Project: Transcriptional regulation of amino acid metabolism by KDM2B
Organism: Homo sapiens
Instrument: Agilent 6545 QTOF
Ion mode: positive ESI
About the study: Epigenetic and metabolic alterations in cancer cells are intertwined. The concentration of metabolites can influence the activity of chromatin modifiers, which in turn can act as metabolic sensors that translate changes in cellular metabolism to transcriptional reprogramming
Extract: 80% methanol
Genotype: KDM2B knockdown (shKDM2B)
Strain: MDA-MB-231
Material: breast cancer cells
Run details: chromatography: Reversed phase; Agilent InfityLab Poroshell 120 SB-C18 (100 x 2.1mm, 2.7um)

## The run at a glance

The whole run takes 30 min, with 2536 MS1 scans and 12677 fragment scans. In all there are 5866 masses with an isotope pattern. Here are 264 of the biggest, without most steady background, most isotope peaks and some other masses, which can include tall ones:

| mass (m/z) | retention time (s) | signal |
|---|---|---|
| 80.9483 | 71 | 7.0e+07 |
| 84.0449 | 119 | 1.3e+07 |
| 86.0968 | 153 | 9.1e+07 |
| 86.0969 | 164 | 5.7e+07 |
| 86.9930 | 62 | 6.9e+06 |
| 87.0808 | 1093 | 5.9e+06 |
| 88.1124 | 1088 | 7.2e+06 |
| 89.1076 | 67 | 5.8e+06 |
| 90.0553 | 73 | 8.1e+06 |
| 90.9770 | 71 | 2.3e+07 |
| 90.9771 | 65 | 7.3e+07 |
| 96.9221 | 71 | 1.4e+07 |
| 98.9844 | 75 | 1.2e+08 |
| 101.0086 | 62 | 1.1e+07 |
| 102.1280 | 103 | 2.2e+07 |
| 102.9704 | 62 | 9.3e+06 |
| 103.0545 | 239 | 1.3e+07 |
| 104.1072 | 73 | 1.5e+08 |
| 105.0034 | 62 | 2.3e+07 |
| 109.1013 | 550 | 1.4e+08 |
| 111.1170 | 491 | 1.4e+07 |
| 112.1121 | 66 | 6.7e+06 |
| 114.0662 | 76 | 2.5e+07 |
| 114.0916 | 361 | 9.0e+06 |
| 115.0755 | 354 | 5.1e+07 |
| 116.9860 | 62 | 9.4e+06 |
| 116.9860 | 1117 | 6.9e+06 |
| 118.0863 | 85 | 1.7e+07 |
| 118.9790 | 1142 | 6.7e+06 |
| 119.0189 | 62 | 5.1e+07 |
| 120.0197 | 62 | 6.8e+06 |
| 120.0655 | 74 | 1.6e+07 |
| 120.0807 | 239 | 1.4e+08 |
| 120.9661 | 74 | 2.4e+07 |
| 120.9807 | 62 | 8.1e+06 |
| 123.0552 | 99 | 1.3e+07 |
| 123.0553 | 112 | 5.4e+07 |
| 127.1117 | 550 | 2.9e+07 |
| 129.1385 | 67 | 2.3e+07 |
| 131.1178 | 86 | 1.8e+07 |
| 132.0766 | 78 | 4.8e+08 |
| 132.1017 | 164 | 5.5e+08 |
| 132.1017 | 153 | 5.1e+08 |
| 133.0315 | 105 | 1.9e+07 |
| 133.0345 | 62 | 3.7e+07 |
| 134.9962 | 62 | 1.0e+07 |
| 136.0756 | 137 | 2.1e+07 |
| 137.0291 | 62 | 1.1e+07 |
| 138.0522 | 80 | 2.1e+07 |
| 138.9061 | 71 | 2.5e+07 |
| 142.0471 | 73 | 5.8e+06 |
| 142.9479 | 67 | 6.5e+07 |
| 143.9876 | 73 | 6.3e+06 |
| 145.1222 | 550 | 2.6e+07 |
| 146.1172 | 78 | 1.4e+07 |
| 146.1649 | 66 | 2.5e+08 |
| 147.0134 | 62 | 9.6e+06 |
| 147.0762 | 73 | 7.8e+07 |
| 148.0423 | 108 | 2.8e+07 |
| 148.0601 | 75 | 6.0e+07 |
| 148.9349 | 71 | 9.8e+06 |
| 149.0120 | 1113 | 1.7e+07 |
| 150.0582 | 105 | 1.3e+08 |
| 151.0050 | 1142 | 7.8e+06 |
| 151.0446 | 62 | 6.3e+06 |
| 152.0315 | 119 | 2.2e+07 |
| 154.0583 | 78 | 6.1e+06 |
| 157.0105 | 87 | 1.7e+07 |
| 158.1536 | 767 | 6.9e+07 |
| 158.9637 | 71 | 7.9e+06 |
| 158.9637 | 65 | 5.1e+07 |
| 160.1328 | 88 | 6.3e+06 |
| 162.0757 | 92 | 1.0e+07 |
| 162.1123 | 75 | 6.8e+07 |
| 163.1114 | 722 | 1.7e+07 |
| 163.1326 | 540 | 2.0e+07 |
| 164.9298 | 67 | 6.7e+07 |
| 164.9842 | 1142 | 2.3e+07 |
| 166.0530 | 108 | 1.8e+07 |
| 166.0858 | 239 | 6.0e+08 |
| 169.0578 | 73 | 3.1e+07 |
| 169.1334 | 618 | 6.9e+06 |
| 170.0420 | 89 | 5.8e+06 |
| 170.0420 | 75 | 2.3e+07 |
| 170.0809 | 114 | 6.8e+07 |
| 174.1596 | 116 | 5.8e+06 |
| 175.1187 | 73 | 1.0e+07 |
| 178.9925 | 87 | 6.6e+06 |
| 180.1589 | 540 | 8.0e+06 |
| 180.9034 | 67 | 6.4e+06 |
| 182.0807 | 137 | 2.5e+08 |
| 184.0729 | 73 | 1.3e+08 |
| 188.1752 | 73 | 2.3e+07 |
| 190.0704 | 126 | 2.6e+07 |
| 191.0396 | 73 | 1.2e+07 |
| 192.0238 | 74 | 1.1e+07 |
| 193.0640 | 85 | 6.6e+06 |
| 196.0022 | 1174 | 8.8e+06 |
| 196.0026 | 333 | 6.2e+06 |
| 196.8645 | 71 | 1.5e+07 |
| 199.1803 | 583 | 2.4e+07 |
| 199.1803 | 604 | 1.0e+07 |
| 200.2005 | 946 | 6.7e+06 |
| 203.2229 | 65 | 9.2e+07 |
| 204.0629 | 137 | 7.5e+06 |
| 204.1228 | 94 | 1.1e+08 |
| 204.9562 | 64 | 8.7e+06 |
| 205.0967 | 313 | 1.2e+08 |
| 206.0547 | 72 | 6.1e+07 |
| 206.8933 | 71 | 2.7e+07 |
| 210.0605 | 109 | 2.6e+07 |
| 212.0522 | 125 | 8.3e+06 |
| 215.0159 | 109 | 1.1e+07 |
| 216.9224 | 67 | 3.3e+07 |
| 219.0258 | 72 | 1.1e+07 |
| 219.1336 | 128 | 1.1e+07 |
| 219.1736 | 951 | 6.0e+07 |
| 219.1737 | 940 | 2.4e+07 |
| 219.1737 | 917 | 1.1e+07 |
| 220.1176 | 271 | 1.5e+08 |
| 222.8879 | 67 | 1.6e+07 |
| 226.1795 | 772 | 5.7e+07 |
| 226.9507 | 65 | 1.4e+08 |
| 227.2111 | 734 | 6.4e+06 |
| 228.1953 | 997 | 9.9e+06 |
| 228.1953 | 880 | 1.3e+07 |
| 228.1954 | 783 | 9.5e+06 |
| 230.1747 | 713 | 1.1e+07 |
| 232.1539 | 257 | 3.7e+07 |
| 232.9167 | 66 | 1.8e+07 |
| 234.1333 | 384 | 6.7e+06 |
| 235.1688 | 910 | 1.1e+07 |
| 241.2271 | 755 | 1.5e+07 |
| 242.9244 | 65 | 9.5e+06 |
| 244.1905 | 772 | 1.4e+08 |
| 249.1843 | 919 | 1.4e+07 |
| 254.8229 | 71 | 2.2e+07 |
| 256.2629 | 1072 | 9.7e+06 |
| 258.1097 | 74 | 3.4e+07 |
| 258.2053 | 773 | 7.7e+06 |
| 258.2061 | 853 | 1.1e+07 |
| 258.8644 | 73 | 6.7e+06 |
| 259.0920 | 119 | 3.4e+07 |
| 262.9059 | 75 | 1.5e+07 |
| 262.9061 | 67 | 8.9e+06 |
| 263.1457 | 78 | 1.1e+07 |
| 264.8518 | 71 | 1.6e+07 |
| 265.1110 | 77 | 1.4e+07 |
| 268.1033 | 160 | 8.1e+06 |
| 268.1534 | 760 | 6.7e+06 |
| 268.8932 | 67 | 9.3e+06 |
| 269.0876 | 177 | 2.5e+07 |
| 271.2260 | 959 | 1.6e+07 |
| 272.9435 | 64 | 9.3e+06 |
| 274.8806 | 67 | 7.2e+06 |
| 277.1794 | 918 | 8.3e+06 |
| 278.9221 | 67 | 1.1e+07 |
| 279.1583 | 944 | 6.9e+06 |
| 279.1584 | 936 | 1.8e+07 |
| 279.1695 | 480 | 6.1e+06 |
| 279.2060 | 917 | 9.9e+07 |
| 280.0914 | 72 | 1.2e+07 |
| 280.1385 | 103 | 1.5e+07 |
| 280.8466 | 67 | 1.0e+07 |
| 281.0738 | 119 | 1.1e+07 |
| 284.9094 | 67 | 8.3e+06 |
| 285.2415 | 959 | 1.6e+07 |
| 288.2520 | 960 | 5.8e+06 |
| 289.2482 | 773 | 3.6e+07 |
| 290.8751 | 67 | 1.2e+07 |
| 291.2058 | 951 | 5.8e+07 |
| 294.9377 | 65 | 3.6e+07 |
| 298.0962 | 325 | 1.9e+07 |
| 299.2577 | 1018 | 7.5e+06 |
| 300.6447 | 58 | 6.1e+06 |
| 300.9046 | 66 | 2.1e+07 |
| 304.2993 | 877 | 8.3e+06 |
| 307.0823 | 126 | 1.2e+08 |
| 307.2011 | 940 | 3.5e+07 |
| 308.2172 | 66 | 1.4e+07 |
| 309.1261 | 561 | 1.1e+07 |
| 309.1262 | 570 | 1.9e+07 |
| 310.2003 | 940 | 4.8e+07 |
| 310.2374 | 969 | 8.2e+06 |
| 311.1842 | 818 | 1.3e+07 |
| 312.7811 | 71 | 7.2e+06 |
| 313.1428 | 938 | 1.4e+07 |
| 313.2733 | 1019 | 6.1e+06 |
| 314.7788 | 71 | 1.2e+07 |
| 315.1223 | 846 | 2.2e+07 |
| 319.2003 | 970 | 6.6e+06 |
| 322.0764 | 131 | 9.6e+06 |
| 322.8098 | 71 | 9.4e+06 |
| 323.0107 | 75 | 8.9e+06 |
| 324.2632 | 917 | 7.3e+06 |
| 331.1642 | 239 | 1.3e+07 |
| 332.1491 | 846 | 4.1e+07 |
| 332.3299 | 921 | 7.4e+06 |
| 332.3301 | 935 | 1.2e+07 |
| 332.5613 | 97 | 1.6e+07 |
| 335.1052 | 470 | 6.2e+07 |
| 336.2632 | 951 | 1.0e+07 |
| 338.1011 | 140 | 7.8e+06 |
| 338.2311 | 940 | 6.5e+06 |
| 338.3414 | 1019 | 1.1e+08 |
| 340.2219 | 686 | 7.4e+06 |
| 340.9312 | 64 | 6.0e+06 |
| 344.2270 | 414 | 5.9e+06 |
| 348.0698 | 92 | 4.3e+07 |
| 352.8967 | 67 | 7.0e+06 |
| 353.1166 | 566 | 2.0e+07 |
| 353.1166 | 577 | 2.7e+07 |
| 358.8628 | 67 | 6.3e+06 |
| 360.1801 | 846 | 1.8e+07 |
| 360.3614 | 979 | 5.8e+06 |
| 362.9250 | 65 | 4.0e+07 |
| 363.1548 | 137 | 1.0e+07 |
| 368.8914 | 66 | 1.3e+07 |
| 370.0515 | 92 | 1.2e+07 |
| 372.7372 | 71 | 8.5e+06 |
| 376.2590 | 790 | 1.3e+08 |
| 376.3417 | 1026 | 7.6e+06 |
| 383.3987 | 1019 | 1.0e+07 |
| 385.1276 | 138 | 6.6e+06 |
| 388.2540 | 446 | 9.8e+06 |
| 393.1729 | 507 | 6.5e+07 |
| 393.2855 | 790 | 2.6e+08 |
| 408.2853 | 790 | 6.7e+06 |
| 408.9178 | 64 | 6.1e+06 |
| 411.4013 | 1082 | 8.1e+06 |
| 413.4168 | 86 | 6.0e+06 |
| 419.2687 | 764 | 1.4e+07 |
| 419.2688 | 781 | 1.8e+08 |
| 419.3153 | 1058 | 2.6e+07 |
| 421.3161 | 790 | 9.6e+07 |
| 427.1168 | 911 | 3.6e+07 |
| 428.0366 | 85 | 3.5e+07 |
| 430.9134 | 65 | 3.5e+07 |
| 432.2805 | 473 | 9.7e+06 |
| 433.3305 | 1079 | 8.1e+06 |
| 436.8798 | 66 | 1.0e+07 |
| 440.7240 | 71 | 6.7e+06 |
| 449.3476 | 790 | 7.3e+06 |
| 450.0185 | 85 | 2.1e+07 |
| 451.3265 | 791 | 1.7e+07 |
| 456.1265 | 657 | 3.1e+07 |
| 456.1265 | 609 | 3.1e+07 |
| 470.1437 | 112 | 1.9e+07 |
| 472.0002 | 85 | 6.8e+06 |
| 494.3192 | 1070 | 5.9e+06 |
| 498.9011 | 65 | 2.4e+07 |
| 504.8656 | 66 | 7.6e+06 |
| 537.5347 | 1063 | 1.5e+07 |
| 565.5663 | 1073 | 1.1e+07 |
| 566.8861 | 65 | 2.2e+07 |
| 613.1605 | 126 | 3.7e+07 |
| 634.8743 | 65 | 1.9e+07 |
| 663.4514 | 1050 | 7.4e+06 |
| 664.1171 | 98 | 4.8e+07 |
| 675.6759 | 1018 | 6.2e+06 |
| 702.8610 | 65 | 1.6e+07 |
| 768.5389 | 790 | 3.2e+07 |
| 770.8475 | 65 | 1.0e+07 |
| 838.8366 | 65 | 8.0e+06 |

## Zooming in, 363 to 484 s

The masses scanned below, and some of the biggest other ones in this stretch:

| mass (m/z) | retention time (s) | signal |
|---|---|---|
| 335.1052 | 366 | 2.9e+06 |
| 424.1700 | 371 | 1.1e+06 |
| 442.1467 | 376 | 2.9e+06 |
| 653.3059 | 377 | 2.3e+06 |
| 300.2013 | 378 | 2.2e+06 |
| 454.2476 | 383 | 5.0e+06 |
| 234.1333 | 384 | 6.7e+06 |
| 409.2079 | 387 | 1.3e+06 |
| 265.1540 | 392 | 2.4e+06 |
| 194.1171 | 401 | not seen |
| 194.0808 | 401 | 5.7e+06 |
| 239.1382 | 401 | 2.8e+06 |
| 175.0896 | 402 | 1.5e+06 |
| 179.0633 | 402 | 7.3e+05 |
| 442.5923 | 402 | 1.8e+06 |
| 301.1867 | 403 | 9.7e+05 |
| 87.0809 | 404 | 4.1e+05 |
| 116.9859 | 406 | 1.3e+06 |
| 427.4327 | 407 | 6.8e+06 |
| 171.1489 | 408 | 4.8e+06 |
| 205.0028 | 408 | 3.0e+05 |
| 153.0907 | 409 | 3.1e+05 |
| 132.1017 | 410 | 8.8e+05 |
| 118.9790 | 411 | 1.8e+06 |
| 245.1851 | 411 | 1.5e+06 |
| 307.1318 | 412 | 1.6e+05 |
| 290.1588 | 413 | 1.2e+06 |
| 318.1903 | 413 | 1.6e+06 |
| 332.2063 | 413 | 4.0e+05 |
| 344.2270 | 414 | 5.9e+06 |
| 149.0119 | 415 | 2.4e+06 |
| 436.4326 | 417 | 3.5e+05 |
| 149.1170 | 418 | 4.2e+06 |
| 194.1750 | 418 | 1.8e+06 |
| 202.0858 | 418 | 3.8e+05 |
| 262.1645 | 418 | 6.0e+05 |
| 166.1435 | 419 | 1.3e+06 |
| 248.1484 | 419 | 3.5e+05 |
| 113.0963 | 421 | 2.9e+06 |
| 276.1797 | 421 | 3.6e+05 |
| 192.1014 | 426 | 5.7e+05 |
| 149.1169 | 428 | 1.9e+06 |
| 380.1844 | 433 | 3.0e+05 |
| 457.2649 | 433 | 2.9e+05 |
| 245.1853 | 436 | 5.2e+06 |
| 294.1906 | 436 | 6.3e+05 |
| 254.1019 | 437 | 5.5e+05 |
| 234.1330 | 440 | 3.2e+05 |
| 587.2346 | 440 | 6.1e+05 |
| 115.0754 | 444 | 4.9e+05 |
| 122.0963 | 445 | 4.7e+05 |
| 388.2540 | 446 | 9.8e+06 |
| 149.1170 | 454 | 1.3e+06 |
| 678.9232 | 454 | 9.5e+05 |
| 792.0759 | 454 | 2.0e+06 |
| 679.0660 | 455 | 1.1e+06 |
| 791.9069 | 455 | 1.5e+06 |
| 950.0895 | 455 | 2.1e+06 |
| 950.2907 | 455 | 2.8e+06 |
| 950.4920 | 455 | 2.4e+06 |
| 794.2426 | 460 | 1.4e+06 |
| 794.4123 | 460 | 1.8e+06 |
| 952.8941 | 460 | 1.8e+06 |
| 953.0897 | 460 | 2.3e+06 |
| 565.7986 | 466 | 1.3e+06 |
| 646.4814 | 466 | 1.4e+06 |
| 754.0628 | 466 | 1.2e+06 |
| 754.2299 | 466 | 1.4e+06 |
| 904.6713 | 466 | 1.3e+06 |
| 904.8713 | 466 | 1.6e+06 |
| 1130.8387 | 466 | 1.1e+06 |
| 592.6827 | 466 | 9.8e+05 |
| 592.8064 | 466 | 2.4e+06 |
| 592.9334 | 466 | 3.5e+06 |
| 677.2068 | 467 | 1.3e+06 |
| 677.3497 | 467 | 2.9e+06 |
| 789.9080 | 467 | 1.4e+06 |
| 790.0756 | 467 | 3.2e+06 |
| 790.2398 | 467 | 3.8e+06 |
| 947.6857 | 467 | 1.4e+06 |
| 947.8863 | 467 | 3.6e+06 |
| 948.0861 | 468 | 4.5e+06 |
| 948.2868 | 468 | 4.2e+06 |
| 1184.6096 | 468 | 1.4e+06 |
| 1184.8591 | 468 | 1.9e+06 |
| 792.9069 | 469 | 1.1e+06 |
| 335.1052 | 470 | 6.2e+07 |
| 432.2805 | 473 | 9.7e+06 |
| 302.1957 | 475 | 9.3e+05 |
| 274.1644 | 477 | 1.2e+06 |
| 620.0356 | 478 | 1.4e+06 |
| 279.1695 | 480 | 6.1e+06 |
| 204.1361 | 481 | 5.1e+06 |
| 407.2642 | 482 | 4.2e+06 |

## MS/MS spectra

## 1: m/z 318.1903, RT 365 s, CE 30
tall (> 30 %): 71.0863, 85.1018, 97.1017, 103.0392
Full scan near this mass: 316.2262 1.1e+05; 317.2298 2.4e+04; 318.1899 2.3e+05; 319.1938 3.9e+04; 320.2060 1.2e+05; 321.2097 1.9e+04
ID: Ion formula C15H28NO6+; adduct and structure open. Confidence 0.93.

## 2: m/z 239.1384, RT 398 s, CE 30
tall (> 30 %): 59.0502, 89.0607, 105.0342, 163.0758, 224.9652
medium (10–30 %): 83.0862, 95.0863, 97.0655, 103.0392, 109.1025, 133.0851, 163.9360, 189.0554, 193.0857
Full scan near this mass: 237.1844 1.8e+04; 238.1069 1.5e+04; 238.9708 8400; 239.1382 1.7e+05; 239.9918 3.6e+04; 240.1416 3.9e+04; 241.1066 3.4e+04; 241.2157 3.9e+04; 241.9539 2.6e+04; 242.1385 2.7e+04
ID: C12H19N2O3+; most likely C12H15NO3 as [M+NH4]+. No structure assigned. Confidence 0.94.
Structure candidates for C12H15NO3 [M+NH4]+, most likely first:
Carbofuran, CNC(=O)Oc1cccc2c1OC(C)(C)C2: 0.34
other: 0.66

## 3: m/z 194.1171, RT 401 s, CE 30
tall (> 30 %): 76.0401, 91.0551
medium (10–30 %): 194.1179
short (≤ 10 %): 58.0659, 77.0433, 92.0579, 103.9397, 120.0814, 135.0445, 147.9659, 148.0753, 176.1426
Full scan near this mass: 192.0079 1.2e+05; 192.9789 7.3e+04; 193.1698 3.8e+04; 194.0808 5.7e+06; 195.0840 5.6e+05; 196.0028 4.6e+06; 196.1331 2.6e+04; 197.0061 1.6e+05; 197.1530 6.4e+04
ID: Assigned ions: 91.0551 C7H7+, 76.0401 C2H6NO2+. Ion formula C11H16NO2+; adduct and structure open. Confidence 1.00.

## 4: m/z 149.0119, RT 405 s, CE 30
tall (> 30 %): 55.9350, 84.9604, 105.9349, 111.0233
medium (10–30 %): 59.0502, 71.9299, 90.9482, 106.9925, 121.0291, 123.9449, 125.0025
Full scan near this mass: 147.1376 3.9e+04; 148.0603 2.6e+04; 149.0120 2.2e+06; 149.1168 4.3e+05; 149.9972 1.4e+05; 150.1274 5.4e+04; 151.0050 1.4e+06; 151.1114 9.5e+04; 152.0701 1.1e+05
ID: Reads as inorganic or metal-containing ion. Confidence 0.80.

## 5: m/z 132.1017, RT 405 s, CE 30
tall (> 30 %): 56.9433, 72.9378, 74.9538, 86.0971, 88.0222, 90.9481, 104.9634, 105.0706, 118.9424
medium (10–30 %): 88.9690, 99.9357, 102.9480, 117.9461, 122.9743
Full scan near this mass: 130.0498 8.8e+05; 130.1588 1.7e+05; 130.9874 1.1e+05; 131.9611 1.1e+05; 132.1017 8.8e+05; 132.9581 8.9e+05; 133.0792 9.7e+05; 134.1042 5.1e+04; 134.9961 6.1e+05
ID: Ion formula C6H14NO2+; adduct and structure open. Some main peaks are unassigned, so the spectrum may be mixed.

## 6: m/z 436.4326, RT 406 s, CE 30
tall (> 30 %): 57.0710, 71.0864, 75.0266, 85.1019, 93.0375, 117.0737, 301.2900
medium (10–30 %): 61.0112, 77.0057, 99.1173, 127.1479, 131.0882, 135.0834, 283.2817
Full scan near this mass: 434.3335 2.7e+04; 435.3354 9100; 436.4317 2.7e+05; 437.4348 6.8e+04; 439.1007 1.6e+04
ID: Small ions: 99.1173 C7H15+, 85.1019 C6H13+, 71.0864 C5H11+.

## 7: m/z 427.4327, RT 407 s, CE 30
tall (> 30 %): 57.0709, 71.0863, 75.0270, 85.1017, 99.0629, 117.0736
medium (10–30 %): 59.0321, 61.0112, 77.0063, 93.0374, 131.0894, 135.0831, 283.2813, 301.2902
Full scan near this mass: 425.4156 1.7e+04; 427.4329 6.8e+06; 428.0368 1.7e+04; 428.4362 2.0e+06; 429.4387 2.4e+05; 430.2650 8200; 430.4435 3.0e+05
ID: Small ions: 85.1017 C6H13+, 71.0863 C5H11+.

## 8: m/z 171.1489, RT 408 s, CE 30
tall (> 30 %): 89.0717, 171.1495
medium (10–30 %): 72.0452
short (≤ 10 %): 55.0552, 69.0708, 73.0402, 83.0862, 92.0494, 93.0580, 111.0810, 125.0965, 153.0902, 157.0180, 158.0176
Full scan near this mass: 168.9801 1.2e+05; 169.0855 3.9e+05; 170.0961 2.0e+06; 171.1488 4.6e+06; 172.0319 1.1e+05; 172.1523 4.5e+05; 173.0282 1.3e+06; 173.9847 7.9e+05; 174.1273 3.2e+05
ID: Peaks explained: 125.0965 C8H13O+, 89.0717 C3H9N2O+, 83.0862 C6H11+, 72.0452 C3H6NO+. Tentatively 3-Cyclohexyl-1,1-dimethylurea, CN(C)C(=O)NC1CCCCC1 (C9H18N2O, [M+H]+). Confidence 0.64.
Structure candidates for C9H18N2O [M+H]+, most likely first:
3-Cyclohexyl-1,1-dimethylurea, CN(C)C(=O)NC1CCCCC1: 0.64
other: 0.36

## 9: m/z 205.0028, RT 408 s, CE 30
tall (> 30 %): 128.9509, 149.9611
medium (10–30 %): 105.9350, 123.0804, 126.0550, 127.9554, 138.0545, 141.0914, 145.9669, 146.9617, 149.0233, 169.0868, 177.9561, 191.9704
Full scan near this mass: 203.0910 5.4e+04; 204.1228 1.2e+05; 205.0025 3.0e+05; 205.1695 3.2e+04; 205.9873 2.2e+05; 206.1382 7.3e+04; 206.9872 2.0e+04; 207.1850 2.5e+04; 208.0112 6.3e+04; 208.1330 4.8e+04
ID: Reads as inorganic or metal-containing ion. Confidence 0.80.

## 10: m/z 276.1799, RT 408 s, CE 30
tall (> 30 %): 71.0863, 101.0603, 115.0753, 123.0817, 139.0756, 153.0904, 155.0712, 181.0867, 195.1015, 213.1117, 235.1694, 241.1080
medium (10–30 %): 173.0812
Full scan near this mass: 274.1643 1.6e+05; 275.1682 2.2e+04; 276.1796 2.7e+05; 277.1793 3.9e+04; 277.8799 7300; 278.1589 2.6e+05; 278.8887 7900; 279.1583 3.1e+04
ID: Tentative composition C13H26NO5+. Confidence 0.51.

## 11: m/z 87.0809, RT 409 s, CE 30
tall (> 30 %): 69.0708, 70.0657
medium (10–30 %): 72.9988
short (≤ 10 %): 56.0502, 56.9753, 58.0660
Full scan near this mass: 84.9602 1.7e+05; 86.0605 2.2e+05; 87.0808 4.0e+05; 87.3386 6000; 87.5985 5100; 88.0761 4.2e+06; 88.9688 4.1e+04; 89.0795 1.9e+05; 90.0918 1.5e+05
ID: Neutral losses: H2O to 69.0708.

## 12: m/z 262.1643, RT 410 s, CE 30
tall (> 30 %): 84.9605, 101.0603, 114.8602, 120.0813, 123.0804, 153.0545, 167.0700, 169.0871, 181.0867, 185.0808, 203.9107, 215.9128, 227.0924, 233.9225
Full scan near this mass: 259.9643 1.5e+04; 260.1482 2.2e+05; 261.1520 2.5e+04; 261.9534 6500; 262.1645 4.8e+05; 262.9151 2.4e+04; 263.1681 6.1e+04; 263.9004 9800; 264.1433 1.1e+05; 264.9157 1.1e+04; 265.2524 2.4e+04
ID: Tentative composition C12H24NO5+. Confidence 0.69.

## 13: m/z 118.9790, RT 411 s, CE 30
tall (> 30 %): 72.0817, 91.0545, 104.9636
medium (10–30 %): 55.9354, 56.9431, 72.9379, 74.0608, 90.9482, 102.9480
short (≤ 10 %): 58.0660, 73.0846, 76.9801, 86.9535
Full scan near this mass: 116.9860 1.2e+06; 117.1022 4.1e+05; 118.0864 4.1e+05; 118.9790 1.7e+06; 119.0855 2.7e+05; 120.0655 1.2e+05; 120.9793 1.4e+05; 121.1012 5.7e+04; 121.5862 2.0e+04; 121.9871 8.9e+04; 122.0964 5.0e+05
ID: Reads as inorganic or metal-containing ion. A better scan would help confirm this. Confidence 0.78.

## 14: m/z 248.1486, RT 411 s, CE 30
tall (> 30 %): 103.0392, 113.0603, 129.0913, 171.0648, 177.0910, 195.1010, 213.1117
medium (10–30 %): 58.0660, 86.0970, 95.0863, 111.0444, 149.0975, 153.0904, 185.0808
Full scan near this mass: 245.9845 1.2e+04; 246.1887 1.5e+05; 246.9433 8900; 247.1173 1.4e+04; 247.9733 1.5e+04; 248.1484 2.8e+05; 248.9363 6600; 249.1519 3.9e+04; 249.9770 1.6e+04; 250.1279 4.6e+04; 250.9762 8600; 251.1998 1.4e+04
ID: Ion formula C11H22NO5+; adduct and structure open. Confidence 0.96.

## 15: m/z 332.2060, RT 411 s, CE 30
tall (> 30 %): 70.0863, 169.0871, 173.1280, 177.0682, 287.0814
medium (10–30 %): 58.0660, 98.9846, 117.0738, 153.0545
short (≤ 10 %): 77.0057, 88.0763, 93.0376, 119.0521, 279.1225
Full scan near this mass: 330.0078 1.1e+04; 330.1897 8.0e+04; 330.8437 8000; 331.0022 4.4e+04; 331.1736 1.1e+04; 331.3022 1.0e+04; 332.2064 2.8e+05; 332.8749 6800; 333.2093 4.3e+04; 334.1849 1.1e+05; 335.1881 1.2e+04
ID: Small ions: 169.0871 C9H13O3+, 88.0763 C4H10NO+.

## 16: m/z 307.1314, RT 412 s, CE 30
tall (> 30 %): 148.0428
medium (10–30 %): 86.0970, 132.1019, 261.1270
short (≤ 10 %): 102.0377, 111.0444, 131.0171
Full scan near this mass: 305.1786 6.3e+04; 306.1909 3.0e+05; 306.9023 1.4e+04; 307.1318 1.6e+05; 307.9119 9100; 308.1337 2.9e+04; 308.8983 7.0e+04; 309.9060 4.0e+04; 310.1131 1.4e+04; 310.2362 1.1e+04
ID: C12H23N2O5S+; most likely C12H22N2O5S as [M+H]+. No structure assigned. Confidence 1.00.

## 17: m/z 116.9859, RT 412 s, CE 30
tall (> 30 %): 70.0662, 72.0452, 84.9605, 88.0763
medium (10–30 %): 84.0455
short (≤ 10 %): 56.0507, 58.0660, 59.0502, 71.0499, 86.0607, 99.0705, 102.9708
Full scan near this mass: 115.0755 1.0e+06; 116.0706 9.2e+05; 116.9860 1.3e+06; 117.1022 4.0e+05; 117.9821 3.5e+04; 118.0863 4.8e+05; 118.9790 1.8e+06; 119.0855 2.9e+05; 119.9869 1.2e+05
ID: Neutral losses: CH4O to 84.9605.

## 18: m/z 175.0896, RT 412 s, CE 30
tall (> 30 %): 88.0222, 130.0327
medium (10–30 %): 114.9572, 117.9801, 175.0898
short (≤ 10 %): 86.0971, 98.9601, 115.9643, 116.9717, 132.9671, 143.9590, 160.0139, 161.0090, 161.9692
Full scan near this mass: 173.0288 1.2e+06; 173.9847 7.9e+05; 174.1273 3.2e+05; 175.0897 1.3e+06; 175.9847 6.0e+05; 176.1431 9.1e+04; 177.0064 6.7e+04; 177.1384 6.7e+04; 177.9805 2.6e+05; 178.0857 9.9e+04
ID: C7H15N2OS+; most likely C7H14N2OS as [M+H]+. No structure assigned. Confidence 0.89.
Structure candidates for C7H14N2OS [M+H]+, most likely first:
N,N-dimethylmorpholine-4-carbothioamide, CN(C)C(=S)N1CCOCC1: 0.37
other: 0.63

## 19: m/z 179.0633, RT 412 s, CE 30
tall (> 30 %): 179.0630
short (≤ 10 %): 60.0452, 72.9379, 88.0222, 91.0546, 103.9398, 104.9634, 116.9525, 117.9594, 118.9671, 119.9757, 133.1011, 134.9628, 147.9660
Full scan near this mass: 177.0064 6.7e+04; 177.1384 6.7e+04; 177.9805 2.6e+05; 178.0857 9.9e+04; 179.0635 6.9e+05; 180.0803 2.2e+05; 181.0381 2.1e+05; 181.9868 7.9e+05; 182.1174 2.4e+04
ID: Reads as inorganic or metal-containing ion. A better scan would help confirm this. Confidence 0.78.

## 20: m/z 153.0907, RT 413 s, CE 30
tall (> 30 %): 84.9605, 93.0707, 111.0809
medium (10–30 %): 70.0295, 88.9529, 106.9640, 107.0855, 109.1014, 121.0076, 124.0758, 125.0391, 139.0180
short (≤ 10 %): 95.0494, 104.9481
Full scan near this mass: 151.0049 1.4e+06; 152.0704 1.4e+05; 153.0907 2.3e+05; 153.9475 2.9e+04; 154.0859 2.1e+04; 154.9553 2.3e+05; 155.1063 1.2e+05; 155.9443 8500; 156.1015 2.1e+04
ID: Fragment formulas: 111.0809 C7H11O+, 93.0707 C7H9+. C9H13O2+; most likely C9H12O2 as [M+H]+. No structure assigned. Some main peaks are unassigned, so the spectrum may be mixed.

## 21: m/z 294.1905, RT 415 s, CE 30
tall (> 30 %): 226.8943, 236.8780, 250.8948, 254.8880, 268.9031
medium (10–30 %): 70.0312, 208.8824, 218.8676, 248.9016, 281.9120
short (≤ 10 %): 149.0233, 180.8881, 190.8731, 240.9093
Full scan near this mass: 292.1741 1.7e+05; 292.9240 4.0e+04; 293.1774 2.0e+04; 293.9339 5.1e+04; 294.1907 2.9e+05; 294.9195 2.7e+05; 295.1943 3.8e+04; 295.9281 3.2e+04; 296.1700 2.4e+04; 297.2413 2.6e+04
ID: Reads as inorganic or metal-containing ion. Confidence 0.80. The spectrum may be mixed.

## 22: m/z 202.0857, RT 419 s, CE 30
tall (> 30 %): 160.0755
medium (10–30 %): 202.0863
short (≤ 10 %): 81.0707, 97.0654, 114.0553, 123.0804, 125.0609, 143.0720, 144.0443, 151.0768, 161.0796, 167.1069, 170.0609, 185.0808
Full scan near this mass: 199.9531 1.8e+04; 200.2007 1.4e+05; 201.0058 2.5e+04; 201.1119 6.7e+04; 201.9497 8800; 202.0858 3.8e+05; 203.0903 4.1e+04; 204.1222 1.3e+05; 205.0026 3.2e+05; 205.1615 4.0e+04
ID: Fragments: 170.0609 C11H8NO+, 160.0755 C10H10NO+. Ion formula C12H12NO2+; adduct and structure open. Confidence 0.99.

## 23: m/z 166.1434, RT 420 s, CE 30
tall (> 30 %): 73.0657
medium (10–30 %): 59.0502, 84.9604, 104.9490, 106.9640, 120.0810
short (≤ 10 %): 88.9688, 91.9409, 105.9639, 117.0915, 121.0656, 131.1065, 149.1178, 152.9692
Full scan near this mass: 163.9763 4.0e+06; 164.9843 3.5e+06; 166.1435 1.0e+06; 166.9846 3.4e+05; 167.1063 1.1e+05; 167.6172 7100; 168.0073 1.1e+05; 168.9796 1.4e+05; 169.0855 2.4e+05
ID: Fragment formulas: 149.1178 C7H17O3+, 131.1065 C7H15O2+, 117.0915 C6H13O2+, 73.0657 C4H9O+, 59.0502 C3H7O+. C7H20NO3+; most likely C7H16O3 as [M+NH4]+. No structure assigned. Confidence 0.99. Likely class: Organooxygen compounds.

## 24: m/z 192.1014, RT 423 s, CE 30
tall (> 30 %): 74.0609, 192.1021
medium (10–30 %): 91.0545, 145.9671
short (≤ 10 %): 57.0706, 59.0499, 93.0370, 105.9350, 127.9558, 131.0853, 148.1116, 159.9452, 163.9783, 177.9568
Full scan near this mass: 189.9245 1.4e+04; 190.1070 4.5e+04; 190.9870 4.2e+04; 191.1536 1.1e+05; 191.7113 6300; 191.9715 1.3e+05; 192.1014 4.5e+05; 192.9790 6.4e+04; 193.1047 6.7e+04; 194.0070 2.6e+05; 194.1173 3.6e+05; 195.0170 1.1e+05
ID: Assigned ions: 91.0545 C7H7+, 74.0609 C3H8NO+, 59.0499 C3H7O+, 57.0706 C4H9+. Ion formula C11H14NO2+; adduct and structure open. Confidence 0.99. Likely class: Benzene and substituted derivatives.

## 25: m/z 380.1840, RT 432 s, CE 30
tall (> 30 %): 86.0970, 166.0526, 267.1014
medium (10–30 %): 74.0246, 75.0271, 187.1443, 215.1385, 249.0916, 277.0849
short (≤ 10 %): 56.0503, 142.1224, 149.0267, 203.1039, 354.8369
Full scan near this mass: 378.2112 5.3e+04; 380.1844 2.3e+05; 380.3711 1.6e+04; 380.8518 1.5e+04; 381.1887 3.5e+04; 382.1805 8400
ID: C15H30N3O6S+; most likely C15H29N3O6S as [M+H]+. No structure assigned. Confidence 1.00.
Structure candidates for C15H29N3O6S [M+H]+, most likely first:
CCC(C)C(N)C(=O)NC(C(=O)NC(CCS(C)=O)C(=O)O)C(C)O (in silico): 0.09
CC(C)CC(N)C(=O)NC(C(=O)NC(CCS(C)=O)C(=O)O)C(C)O (in silico): 0.05
other: 0.86

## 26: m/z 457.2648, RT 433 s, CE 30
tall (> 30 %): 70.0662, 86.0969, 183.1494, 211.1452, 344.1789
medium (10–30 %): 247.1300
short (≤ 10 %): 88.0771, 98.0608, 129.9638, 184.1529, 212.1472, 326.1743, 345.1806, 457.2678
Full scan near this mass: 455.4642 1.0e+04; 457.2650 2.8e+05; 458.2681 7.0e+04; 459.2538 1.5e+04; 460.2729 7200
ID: C21H37N4O7+; most likely C21H36N4O7 as [M+H]+. No structure assigned. Confidence 1.00.

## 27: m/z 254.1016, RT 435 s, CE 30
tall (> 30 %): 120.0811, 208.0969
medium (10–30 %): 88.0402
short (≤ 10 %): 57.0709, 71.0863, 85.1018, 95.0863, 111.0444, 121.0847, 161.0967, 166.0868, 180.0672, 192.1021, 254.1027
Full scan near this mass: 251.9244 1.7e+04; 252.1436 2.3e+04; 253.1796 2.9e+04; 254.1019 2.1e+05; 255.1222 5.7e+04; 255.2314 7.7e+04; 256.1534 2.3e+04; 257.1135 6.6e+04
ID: Assigned product ions: 208.0969 C11H14NO3+, 120.0811 C8H10N+. C12H16NO5+; most likely C12H15NO5 as [M+H]+. No structure assigned. Confidence 0.98. Likely class: Carboxylic acids and derivatives.
Structure candidates for C12H15NO5 [M+H]+, most likely first:
O=C(NC(Cc1ccccc1)C(=O)O)C(O)CO (in silico): 0.14
other: 0.86

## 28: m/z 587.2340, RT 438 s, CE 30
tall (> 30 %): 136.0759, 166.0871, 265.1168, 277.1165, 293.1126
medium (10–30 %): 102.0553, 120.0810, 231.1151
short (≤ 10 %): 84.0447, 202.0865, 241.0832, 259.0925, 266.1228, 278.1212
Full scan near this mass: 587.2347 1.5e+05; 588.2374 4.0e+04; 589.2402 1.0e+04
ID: Assigned ions: 241.0832 C10H13N2O5+, 202.0865 C12H12NO2+, 166.0871 C9H12NO2+, 136.0759 C8H10NO+, 120.0810 C8H10N+, 102.0553 C4H8NO2+. Ion formula C28H35N4O10+; adduct and structure open. Confidence 0.98.

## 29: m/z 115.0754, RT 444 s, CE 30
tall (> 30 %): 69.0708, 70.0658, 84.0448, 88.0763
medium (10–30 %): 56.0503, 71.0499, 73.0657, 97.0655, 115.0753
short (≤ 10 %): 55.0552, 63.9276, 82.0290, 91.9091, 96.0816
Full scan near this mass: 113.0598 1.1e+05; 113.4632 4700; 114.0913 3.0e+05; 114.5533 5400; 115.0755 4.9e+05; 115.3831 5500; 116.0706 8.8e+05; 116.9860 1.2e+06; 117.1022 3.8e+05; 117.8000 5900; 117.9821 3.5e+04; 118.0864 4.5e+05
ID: Neutral losses: H2O to 97.0655, C2H2O to 73.0657, CH2O2 to 69.0708. Small ions: 97.0655 C6H9O+, 84.0448 C4H6NO+, 71.0499 C4H7O+, 70.0658 C4H8N+, 56.0503 C3H6N+. Possible markers: 84.0448 (glutamate or glutamine fragment), 70.0658 (proline immonium).

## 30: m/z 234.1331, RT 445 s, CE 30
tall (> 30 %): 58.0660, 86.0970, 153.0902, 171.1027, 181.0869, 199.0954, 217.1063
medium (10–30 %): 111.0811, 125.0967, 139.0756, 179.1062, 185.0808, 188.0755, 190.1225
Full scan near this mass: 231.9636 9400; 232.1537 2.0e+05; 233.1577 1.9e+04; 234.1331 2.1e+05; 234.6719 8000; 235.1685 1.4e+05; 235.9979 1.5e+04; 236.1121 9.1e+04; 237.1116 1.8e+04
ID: Assigned ions: 185.0808 C9H13O4+, 181.0869 C10H13O3+, 171.1027 C9H15O3+, 139.0756 C8H11O2+, 125.0967 C8H13O+, 111.0811 C7H11O+. Ion formula C10H20NO5+; adduct and structure open. Confidence 1.00.

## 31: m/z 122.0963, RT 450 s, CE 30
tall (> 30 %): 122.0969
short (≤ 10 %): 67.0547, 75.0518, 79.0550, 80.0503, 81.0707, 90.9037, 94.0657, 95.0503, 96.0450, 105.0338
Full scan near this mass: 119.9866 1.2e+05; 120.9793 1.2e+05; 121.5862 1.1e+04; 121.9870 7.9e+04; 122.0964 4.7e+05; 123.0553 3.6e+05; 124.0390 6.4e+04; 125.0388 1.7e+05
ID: Assigned ions: 94.0657 C6H8N+, 81.0707 C6H9+, 80.0503 C5H6N+, 79.0550 C6H7+. Ion formula C8H12N+; adduct and structure open. Confidence 0.95.

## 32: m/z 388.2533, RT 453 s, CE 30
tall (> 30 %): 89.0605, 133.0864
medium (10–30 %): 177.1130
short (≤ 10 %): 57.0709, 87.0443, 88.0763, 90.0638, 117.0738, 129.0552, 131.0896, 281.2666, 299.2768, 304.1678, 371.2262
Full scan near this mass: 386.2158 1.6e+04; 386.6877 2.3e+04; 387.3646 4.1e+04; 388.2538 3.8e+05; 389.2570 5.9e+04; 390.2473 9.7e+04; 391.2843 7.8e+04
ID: Peaks explained: 133.0864 C6H13O3+, 89.0605 C4H9O2+. Octaethylene glycol, OCCOCCOCCOCCOCCOCCOCCOCCO; C16H34O9, [M+NH4]+. No standard was run. Confidence 0.90. Likely class: Organooxygen compounds.
Structure candidates for C16H34O9 [M+NH4]+, most likely first:
Octaethylene glycol, OCCOCCOCCOCCOCCOCCOCCOCCO: 0.90
other: 0.10

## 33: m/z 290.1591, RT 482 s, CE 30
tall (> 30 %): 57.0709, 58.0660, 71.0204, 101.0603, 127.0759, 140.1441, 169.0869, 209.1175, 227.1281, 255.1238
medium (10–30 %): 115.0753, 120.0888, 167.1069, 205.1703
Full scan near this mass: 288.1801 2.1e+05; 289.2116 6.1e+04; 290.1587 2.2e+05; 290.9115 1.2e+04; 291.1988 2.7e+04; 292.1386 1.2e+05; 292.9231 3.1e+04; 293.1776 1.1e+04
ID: Ion formula C13H24NO6+; adduct and structure open. Confidence 0.99.

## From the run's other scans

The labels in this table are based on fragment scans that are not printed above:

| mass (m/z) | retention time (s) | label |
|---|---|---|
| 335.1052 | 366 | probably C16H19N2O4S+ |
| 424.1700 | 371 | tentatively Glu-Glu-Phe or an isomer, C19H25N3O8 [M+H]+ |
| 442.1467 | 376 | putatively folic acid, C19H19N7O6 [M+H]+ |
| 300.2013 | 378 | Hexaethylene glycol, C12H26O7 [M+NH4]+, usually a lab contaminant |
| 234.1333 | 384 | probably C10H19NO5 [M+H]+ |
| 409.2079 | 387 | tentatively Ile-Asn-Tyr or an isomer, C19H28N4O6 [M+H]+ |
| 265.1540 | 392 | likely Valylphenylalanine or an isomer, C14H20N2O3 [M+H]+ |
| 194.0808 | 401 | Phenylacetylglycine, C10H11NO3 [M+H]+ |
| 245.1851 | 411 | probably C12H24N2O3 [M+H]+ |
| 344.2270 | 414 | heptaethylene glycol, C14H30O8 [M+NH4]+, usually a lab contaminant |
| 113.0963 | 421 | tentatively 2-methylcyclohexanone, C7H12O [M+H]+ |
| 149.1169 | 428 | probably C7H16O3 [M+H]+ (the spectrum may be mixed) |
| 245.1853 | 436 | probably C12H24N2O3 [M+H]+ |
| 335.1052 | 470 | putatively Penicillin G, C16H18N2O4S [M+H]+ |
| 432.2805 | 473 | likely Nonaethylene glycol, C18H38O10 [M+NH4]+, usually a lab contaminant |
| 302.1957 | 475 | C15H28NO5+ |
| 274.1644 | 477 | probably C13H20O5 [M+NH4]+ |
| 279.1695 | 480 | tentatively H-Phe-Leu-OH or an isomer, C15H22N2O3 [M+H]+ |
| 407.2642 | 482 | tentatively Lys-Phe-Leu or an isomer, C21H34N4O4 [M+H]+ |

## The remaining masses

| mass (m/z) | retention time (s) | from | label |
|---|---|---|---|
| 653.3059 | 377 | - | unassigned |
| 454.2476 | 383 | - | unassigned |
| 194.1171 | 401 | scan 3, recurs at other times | C11H16NO2+ (not in the survey scan, so doubtful) (perhaps background, or a peak's tail) |
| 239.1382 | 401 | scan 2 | probably C12H15NO3 [M+NH4]+ |
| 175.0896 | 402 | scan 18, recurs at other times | probably C7H14N2OS [M+H]+ (perhaps background, or a peak's tail) |
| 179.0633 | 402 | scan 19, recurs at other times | probably an inorganic or metal-containing ion (perhaps background, or a peak's tail) |
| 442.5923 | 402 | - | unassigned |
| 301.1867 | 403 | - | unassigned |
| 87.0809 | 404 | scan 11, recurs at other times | unassigned (perhaps background, or a peak's tail) |
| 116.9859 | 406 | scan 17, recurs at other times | unassigned (perhaps background, or a peak's tail) |
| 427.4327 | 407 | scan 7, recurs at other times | unassigned (perhaps background, or a peak's tail) |
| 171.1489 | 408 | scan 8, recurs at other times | tentatively 3-Cyclohexyl-1,1-dimethylurea, C9H18N2O [M+H]+ (perhaps background, or a peak's tail) |
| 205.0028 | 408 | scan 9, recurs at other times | probably an inorganic or metal-containing ion (perhaps background, or a peak's tail) |
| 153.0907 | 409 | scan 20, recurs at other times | probably C9H12O2 [M+H]+ (the spectrum may be mixed) (perhaps background, or a peak's tail) |
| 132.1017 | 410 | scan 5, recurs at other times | probably C6H14NO2+ (the spectrum may be mixed) (perhaps background, or a peak's tail) |
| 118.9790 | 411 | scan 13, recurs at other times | probably an inorganic or metal-containing ion (perhaps background, or a peak's tail) |
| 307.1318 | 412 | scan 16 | probably C12H22N2O5S [M+H]+ |
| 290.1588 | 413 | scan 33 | C13H24NO6+ |
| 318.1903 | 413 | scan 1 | C15H28NO6+ |
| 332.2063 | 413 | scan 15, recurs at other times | unassigned (perhaps background, or a peak's tail) |
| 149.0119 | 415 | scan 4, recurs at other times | probably an inorganic or metal-containing ion (perhaps background, or a peak's tail) |
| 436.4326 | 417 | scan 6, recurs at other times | unassigned (perhaps background, or a peak's tail) |
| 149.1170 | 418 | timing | probably [M+H]+ of the molecule that gives 166.1435 (C7H16O3) |
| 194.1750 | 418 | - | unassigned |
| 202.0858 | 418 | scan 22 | C12H12NO2+ |
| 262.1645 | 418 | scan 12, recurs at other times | tentatively C12H24NO5+ (perhaps background, or a peak's tail) |
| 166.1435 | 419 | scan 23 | probably C7H16O3 [M+NH4]+ |
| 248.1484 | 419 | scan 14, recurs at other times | C11H22NO5+ (perhaps background, or a peak's tail) |
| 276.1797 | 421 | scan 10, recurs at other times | tentatively C13H26NO5+ (perhaps background, or a peak's tail) |
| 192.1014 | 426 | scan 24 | C11H14NO2+ |
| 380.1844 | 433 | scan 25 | probably C15H29N3O6S [M+H]+ |
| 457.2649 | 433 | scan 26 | probably C21H36N4O7 [M+H]+ |
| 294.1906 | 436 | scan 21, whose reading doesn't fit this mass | unassigned |
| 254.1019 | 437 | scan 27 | probably C12H15NO5 [M+H]+ |
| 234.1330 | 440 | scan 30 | C10H20NO5+ |
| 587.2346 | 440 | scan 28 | C28H35N4O10+ |
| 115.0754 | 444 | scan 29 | unassigned |
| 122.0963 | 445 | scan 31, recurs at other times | C8H12N+ (perhaps background, or a peak's tail) |
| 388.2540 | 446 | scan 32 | Octaethylene glycol, C16H34O9 [M+NH4]+, usually a lab contaminant |
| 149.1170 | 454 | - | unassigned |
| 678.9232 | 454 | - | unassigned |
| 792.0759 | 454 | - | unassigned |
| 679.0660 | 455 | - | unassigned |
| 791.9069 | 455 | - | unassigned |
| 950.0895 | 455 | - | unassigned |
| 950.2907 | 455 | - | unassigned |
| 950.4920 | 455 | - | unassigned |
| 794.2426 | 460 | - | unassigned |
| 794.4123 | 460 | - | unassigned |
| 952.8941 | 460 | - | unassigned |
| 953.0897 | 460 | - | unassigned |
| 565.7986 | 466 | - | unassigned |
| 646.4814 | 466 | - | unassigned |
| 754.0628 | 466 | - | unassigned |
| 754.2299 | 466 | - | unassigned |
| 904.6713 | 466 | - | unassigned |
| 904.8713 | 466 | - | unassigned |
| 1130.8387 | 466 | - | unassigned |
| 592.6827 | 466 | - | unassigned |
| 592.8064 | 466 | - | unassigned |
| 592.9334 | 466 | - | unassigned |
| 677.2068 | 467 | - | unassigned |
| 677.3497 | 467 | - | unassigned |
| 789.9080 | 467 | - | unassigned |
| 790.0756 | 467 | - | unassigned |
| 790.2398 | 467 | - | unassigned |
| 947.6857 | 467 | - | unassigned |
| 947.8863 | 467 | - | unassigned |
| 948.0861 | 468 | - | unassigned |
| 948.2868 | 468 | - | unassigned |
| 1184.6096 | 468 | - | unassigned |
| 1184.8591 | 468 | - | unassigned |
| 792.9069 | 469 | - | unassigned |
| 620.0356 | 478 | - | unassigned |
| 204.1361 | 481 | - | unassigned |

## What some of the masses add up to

- At 419 s, 2 masses probably come from one molecule, C7H16O3: 166.1435 [M+NH4]+ and 149.1170 [M+H]+.